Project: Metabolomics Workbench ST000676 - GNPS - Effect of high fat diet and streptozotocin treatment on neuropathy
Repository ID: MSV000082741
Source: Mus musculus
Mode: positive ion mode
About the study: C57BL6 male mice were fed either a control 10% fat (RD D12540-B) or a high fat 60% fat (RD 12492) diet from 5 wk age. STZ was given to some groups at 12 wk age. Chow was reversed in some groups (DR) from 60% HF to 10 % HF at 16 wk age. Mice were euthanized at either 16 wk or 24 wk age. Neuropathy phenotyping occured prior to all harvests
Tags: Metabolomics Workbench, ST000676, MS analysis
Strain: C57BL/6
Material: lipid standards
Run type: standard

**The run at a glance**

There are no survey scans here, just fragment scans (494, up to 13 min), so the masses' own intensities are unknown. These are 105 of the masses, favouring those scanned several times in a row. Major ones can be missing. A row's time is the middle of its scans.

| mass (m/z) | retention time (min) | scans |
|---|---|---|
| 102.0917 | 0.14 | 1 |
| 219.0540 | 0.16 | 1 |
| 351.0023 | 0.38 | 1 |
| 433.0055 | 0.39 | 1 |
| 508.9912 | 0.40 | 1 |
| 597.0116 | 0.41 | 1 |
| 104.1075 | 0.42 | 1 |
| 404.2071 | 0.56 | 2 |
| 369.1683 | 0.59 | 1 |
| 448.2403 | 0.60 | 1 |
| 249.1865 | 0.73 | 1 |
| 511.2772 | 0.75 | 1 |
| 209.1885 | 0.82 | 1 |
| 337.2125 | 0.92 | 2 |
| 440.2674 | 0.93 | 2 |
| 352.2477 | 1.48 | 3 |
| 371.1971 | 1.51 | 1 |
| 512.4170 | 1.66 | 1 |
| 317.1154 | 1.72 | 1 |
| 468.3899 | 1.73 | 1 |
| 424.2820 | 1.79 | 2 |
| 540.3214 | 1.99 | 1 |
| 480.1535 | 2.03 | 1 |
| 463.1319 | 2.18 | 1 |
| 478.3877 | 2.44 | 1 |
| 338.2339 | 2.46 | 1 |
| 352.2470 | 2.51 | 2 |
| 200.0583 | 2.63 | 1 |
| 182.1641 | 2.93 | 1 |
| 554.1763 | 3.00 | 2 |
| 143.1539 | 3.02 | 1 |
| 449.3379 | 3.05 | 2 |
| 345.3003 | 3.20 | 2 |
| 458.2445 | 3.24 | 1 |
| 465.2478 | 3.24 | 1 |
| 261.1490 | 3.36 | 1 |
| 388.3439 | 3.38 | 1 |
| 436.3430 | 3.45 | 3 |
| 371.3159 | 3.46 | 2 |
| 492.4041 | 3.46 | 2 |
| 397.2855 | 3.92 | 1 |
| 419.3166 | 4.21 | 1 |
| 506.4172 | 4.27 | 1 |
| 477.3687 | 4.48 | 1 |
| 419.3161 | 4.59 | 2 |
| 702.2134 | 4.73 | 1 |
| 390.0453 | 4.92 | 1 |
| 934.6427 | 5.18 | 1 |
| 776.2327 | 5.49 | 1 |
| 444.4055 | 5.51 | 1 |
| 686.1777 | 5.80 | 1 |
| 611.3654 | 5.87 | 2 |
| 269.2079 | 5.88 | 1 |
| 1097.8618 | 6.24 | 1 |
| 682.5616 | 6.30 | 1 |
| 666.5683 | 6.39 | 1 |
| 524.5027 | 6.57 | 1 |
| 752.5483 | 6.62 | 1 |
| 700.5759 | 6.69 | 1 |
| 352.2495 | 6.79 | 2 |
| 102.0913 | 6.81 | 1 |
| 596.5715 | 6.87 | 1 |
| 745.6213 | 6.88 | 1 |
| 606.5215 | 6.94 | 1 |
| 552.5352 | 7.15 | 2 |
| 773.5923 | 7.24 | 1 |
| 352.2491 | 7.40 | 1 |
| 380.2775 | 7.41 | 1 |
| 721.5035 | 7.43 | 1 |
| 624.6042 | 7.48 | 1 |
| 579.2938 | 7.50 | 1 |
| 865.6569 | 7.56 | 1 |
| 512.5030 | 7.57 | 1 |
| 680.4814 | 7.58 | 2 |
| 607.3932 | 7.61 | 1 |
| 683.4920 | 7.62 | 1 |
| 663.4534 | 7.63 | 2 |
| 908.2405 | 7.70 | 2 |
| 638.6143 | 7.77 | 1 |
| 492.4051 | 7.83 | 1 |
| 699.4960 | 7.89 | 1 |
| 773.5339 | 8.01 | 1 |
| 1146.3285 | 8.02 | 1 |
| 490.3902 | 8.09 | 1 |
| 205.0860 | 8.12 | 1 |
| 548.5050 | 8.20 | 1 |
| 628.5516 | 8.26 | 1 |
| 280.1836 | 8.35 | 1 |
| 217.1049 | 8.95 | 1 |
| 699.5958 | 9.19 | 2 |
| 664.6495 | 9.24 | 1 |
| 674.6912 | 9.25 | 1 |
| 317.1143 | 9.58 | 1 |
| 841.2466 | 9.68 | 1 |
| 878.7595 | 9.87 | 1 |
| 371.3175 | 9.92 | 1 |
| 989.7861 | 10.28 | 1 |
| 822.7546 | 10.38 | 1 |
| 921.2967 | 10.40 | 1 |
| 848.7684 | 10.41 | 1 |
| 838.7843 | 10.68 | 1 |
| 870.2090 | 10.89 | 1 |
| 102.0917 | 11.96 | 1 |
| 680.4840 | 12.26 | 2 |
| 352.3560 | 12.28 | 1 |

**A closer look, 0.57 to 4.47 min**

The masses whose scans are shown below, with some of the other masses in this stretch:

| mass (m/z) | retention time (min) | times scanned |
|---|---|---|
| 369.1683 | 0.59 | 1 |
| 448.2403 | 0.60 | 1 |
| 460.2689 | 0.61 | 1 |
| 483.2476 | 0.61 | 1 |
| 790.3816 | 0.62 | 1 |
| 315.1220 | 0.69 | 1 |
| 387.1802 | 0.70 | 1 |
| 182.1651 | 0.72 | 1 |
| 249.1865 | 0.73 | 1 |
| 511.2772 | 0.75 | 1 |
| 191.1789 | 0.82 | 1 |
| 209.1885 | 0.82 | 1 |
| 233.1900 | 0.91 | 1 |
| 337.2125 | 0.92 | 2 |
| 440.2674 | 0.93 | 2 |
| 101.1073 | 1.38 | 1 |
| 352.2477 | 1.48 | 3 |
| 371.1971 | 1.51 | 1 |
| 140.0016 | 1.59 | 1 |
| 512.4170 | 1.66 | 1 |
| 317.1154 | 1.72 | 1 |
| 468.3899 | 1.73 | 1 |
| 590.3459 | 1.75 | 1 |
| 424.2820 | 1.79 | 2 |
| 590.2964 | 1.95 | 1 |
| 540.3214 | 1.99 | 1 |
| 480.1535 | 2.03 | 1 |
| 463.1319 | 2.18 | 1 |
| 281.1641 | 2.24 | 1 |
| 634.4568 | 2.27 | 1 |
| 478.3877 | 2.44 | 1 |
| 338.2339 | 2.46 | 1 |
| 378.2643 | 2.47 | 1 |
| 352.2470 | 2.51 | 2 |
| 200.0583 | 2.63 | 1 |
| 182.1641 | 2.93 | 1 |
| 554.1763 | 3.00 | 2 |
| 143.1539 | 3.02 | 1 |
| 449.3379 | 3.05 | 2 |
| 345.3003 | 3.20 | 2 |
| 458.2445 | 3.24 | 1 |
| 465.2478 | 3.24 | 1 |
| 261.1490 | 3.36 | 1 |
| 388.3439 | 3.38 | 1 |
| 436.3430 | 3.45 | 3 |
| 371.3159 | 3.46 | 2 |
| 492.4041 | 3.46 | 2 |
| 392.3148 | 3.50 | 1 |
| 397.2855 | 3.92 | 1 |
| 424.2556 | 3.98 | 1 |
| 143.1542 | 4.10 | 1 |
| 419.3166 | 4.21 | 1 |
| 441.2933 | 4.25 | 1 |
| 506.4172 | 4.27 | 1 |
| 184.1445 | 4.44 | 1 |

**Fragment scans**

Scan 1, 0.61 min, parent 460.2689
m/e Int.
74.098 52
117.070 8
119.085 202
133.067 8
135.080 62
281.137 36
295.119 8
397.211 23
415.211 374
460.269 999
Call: Precursor loses C2H7N to 415.211. Assigned product ions: 415.211 C24H31O6+, 135.080 C9H11O+, 119.085 C9H11+. Tentative composition C26H38NO6+. Estimated probability 0.59.

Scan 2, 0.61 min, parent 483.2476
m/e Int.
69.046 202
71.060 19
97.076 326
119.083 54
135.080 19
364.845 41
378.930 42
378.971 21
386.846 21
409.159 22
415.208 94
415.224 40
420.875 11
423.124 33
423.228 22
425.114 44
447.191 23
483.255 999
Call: By mass alone: 97.076 C5H9N2+, 71.060 C3H7N2+, 69.046 C3H5N2+.

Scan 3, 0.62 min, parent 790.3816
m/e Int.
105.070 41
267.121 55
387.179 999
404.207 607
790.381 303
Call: Likely formula C22H26O6 ([2M+NH4]+, ion C44H56NO12+). This ion alone may not settle the call. Estimated probability 0.71.

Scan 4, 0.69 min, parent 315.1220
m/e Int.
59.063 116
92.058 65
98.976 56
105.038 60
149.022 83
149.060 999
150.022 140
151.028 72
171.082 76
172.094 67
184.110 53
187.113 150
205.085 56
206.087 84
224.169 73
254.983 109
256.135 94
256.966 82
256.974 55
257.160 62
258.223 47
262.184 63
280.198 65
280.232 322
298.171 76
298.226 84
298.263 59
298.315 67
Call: Fragment formulas: 205.085 C12H13O3+, 187.113 C13H15O+, 171.082 C12H11O+, 149.060 C9H9O2+, 149.022 C8H5O3+. Likely formula C18H18O5 ([M+H]+, ion C18H19O5+). Estimated probability 0.92.
Candidates for C18H18O5 [M+H]+, with the chance of each:
Diethylene glycol dibenzoate, O=C(OCCOCCOC(=O)c1ccccc1)c1ccccc1: 0.41
not listed: 0.59

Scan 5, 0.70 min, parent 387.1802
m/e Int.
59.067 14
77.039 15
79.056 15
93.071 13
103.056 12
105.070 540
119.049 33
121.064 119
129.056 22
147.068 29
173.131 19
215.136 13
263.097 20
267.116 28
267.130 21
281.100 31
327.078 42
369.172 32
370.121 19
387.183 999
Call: Elutes with scan 3, and the two masses fit one molecule, C22H26O6, as [2M+NH4]+ there and [M+H]+ here. So this ion is probably C22H27O6+.
Candidates for C22H26O6 [M+H]+, with the chance of each:
Cc1ccc(C2OC3COC(c4ccc(C)cc4)OC3C(C(O)CO)O2)cc1: 0.51
Cc1ccc(C2OCC(C3OC(c4ccc(C)cc4)OC3C(O)CO)O2)cc1: 0.05
Cc1ccc(C2OCC(C(O)C(O)C3COC(c4ccc(C)cc4)O3)O2)cc1: 0.04
not listed: 0.40

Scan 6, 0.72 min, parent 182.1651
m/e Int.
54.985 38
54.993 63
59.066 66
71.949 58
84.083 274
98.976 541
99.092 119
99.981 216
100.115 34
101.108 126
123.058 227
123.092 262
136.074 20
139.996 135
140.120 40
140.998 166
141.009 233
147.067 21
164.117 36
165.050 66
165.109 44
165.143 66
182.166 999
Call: Precursor loses C3H9N to 123.092. Tentative composition C10H20N3+. This spectrum alone may not be enough to confirm it.

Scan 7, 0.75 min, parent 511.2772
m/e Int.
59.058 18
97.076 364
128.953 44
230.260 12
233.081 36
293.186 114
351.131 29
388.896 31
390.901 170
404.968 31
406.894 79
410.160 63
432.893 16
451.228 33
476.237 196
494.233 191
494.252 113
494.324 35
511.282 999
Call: Precursor loses NH3 to 494.252. By mass alone: 97.076 C5H9N2+. Tentative formulas, best first: C24H39N4O8+, score 0.14.

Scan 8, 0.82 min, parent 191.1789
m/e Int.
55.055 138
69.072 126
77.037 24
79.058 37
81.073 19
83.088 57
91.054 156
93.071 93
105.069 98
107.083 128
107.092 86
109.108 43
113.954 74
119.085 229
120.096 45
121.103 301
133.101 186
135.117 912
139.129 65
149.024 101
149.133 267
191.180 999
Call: Composition C14H23+; not identified further. Estimated probability 1.00.

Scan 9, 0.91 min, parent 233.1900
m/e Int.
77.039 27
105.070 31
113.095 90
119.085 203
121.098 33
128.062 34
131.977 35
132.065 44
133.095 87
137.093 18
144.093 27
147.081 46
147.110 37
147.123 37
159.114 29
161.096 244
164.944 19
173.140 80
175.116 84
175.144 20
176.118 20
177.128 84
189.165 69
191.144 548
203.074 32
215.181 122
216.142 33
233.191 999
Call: Composition C16H25O+; not identified further. Estimated probability 1.00.

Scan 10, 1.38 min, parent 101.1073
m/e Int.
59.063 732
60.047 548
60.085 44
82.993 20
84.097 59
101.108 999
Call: Likely formula C5H12N2 ([M+H]+, ion C5H13N2+). Some main peaks are unassigned, so the spectrum may be mixed.

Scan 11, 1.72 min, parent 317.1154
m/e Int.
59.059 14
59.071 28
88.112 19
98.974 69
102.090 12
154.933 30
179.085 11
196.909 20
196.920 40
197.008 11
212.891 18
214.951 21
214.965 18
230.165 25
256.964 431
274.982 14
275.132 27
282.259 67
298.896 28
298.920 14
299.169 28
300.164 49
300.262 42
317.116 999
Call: Tentative composition C16H22KO4+. This ion alone may not settle the call.

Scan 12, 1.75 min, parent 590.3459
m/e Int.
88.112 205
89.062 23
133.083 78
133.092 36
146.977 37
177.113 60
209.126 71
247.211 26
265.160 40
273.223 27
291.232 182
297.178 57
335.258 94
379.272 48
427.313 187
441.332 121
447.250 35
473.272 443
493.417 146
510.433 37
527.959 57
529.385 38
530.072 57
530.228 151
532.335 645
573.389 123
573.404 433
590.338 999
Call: Tentative composition C27H54NNaO9P+. This ion alone may not settle the call.

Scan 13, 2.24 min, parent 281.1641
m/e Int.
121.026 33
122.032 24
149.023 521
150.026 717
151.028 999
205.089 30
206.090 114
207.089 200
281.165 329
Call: Tentative composition C16H23O4+. The selected precursor is its M+2 isotope peak.

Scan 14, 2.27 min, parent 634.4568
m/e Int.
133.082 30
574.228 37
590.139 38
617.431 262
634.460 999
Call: Precursor loses NH3 to 617.431. Tentative composition C39H60N3O4+. Estimated probability 0.64.

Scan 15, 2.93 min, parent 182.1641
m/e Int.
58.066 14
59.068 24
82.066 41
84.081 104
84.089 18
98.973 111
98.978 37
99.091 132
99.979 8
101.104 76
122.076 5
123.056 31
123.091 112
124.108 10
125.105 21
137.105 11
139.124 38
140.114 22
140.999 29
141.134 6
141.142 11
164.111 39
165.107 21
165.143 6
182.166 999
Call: Precursor loses C3H9N to 123.091. Assigned ions: 123.091 C7H11N2+, 99.091 C5H11N2+. Likely formula C10H19N3 ([M+H]+, ion C10H20N3+). Estimated probability 0.80.

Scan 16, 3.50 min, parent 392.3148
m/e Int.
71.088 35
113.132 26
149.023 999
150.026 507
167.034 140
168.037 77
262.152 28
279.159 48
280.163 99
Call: Tentative composition C24H42NO3+. This spectrum alone may not be enough to confirm it. Estimated probability 0.65.

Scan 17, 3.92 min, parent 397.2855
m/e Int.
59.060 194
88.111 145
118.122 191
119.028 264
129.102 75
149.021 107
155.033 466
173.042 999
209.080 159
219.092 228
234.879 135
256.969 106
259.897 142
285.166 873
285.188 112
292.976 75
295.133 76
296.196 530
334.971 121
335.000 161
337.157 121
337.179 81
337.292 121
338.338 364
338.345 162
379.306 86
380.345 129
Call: By mass alone: 118.122 C6H16NO+, 59.060 C2H7N2+.

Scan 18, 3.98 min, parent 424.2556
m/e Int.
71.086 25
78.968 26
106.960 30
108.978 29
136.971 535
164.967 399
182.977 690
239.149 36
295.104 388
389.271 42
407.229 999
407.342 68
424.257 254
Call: Assigned ions: 407.229 C20H39O4S2+, 295.104 C12H23O4S2+, 182.977 C4H7O4S2+, 164.967 C4H5O3S2+, 136.971 C3H5O2S2+. Likely formula C20H38O4S2 ([M+NH4]+, ion C20H42NO4S2+). Estimated probability 0.95.
Candidates for C20H38O4S2 [M+NH4]+, with the chance of each:
CCCCC(CC)COC(=O)CSSCC(=O)OCC(CC)CCCC: 0.29
CC(C)CCCCCOC(=O)CSSCC(=O)OCCCCCC(C)C: 0.14
octyl 2-[(2-octoxy-2-oxoethyl)disulfanyl]acetate, CCCCCCCCOC(=O)CSSCC(=O)OCCCCCCCC: 0.07
CCCCC(C)CCOC(=O)CSSCC(=O)OCCC(C)CCCC: 0.04
CC(C)CCC(C)COC(=O)CSSCC(=O)OCC(C)CCC(C)C: 0.03
not listed: 0.43

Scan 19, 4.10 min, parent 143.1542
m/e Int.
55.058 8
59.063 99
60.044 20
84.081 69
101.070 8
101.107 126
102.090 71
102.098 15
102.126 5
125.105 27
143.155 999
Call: Precursor loses C3H6 to 101.107, C3H9N to 84.081. Peaks explained: 102.126 C6H16N+, 101.107 C5H13N2+, 84.081 C5H10N+. Likely formula C8H18N2 ([M+H]+, ion C8H19N2+).

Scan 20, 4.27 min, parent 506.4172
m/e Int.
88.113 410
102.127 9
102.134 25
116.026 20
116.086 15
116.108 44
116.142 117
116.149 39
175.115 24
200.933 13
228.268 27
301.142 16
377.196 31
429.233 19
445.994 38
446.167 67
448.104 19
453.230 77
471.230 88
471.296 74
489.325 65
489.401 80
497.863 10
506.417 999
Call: By mass alone: 116.142 C7H18N+, 116.108 C6H14NO+, 88.113 C5H14N+. Tentative formulas, best first: C31H56NO4+, score 0.08.

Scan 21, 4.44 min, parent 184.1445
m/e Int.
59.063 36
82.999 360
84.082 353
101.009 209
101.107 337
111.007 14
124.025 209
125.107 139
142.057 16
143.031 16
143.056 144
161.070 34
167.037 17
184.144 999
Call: Tentative composition C9H18N3O+. This spectrum alone may not be enough to confirm it.

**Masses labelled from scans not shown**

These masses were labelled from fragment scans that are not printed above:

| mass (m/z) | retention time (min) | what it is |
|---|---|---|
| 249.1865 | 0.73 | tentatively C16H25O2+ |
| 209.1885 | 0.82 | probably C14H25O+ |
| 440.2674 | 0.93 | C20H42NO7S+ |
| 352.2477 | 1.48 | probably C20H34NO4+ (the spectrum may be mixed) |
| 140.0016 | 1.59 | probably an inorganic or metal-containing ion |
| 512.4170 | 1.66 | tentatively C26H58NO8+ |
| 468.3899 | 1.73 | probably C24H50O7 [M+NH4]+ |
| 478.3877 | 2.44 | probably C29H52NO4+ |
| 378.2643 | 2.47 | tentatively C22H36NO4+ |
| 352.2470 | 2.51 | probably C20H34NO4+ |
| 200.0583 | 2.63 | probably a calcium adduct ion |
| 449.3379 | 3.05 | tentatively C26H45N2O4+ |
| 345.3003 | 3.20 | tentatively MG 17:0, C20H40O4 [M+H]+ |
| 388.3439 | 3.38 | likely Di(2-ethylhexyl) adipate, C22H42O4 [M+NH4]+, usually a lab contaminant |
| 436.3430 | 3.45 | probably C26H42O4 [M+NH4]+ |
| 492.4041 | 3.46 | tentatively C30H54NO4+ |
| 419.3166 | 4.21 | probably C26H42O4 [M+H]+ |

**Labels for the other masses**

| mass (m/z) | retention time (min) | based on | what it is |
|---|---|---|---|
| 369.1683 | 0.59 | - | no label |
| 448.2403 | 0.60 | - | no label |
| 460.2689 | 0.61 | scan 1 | tentatively C26H38NO6+ |
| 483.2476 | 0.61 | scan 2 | no label |
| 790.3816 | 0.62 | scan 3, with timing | probably [2M+NH4]+ of the molecule that gives 387.1802 (C22H26O6) |
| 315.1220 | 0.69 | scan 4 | probably C18H18O5 [M+H]+ |
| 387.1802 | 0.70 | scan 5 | probably C22H26O6 [M+H]+ |
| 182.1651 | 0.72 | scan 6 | tentatively C10H20N3+ |
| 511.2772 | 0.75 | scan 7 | no label |
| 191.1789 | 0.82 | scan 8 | C14H23+ |
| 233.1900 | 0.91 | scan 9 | C16H25O+ |
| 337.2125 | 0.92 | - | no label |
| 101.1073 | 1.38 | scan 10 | probably C5H12N2 [M+H]+ (the spectrum may be mixed) |
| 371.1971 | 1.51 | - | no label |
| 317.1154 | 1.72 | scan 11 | tentatively C16H22KO4+ |
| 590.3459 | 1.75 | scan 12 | tentatively C27H54NNaO9P+ |
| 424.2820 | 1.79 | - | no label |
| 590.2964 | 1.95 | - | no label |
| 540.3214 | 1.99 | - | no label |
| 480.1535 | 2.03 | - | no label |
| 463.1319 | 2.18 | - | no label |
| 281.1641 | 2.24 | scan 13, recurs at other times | perhaps an isotope peak of C16H23O4+ (perhaps background, or a peak's tail) |
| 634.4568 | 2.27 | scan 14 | tentatively C39H60N3O4+ |
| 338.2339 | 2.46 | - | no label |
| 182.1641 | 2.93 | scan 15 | probably C10H19N3 [M+H]+ |
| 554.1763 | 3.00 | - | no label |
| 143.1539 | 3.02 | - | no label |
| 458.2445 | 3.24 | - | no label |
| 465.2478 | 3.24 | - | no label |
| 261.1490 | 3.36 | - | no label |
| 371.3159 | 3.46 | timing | probably [M+H]+ of the molecule that gives 388.3439 (likely Di(2-ethylhexyl) adipate), usually a lab contaminant |
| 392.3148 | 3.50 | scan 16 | tentatively C24H42NO3+ |
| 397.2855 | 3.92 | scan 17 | no label |
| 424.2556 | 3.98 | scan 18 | probably C20H38O4S2 [M+NH4]+ |
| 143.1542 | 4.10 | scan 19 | probably C8H18N2 [M+H]+ |
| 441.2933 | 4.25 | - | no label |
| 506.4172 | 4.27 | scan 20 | no label |
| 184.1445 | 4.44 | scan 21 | tentatively C9H18N3O+ |

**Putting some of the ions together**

- At 0.70 min, 2 masses probably come from one molecule, C22H26O6: 387.1802 [M+H]+ and 790.3816 [2M+NH4]+.
- At 3.38 min, 2 masses probably come from one molecule, likely Di(2-ethylhexyl) adipate (C22H42O4), usually a lab contaminant: 388.3439 [M+NH4]+ and 371.3159 [M+H]+.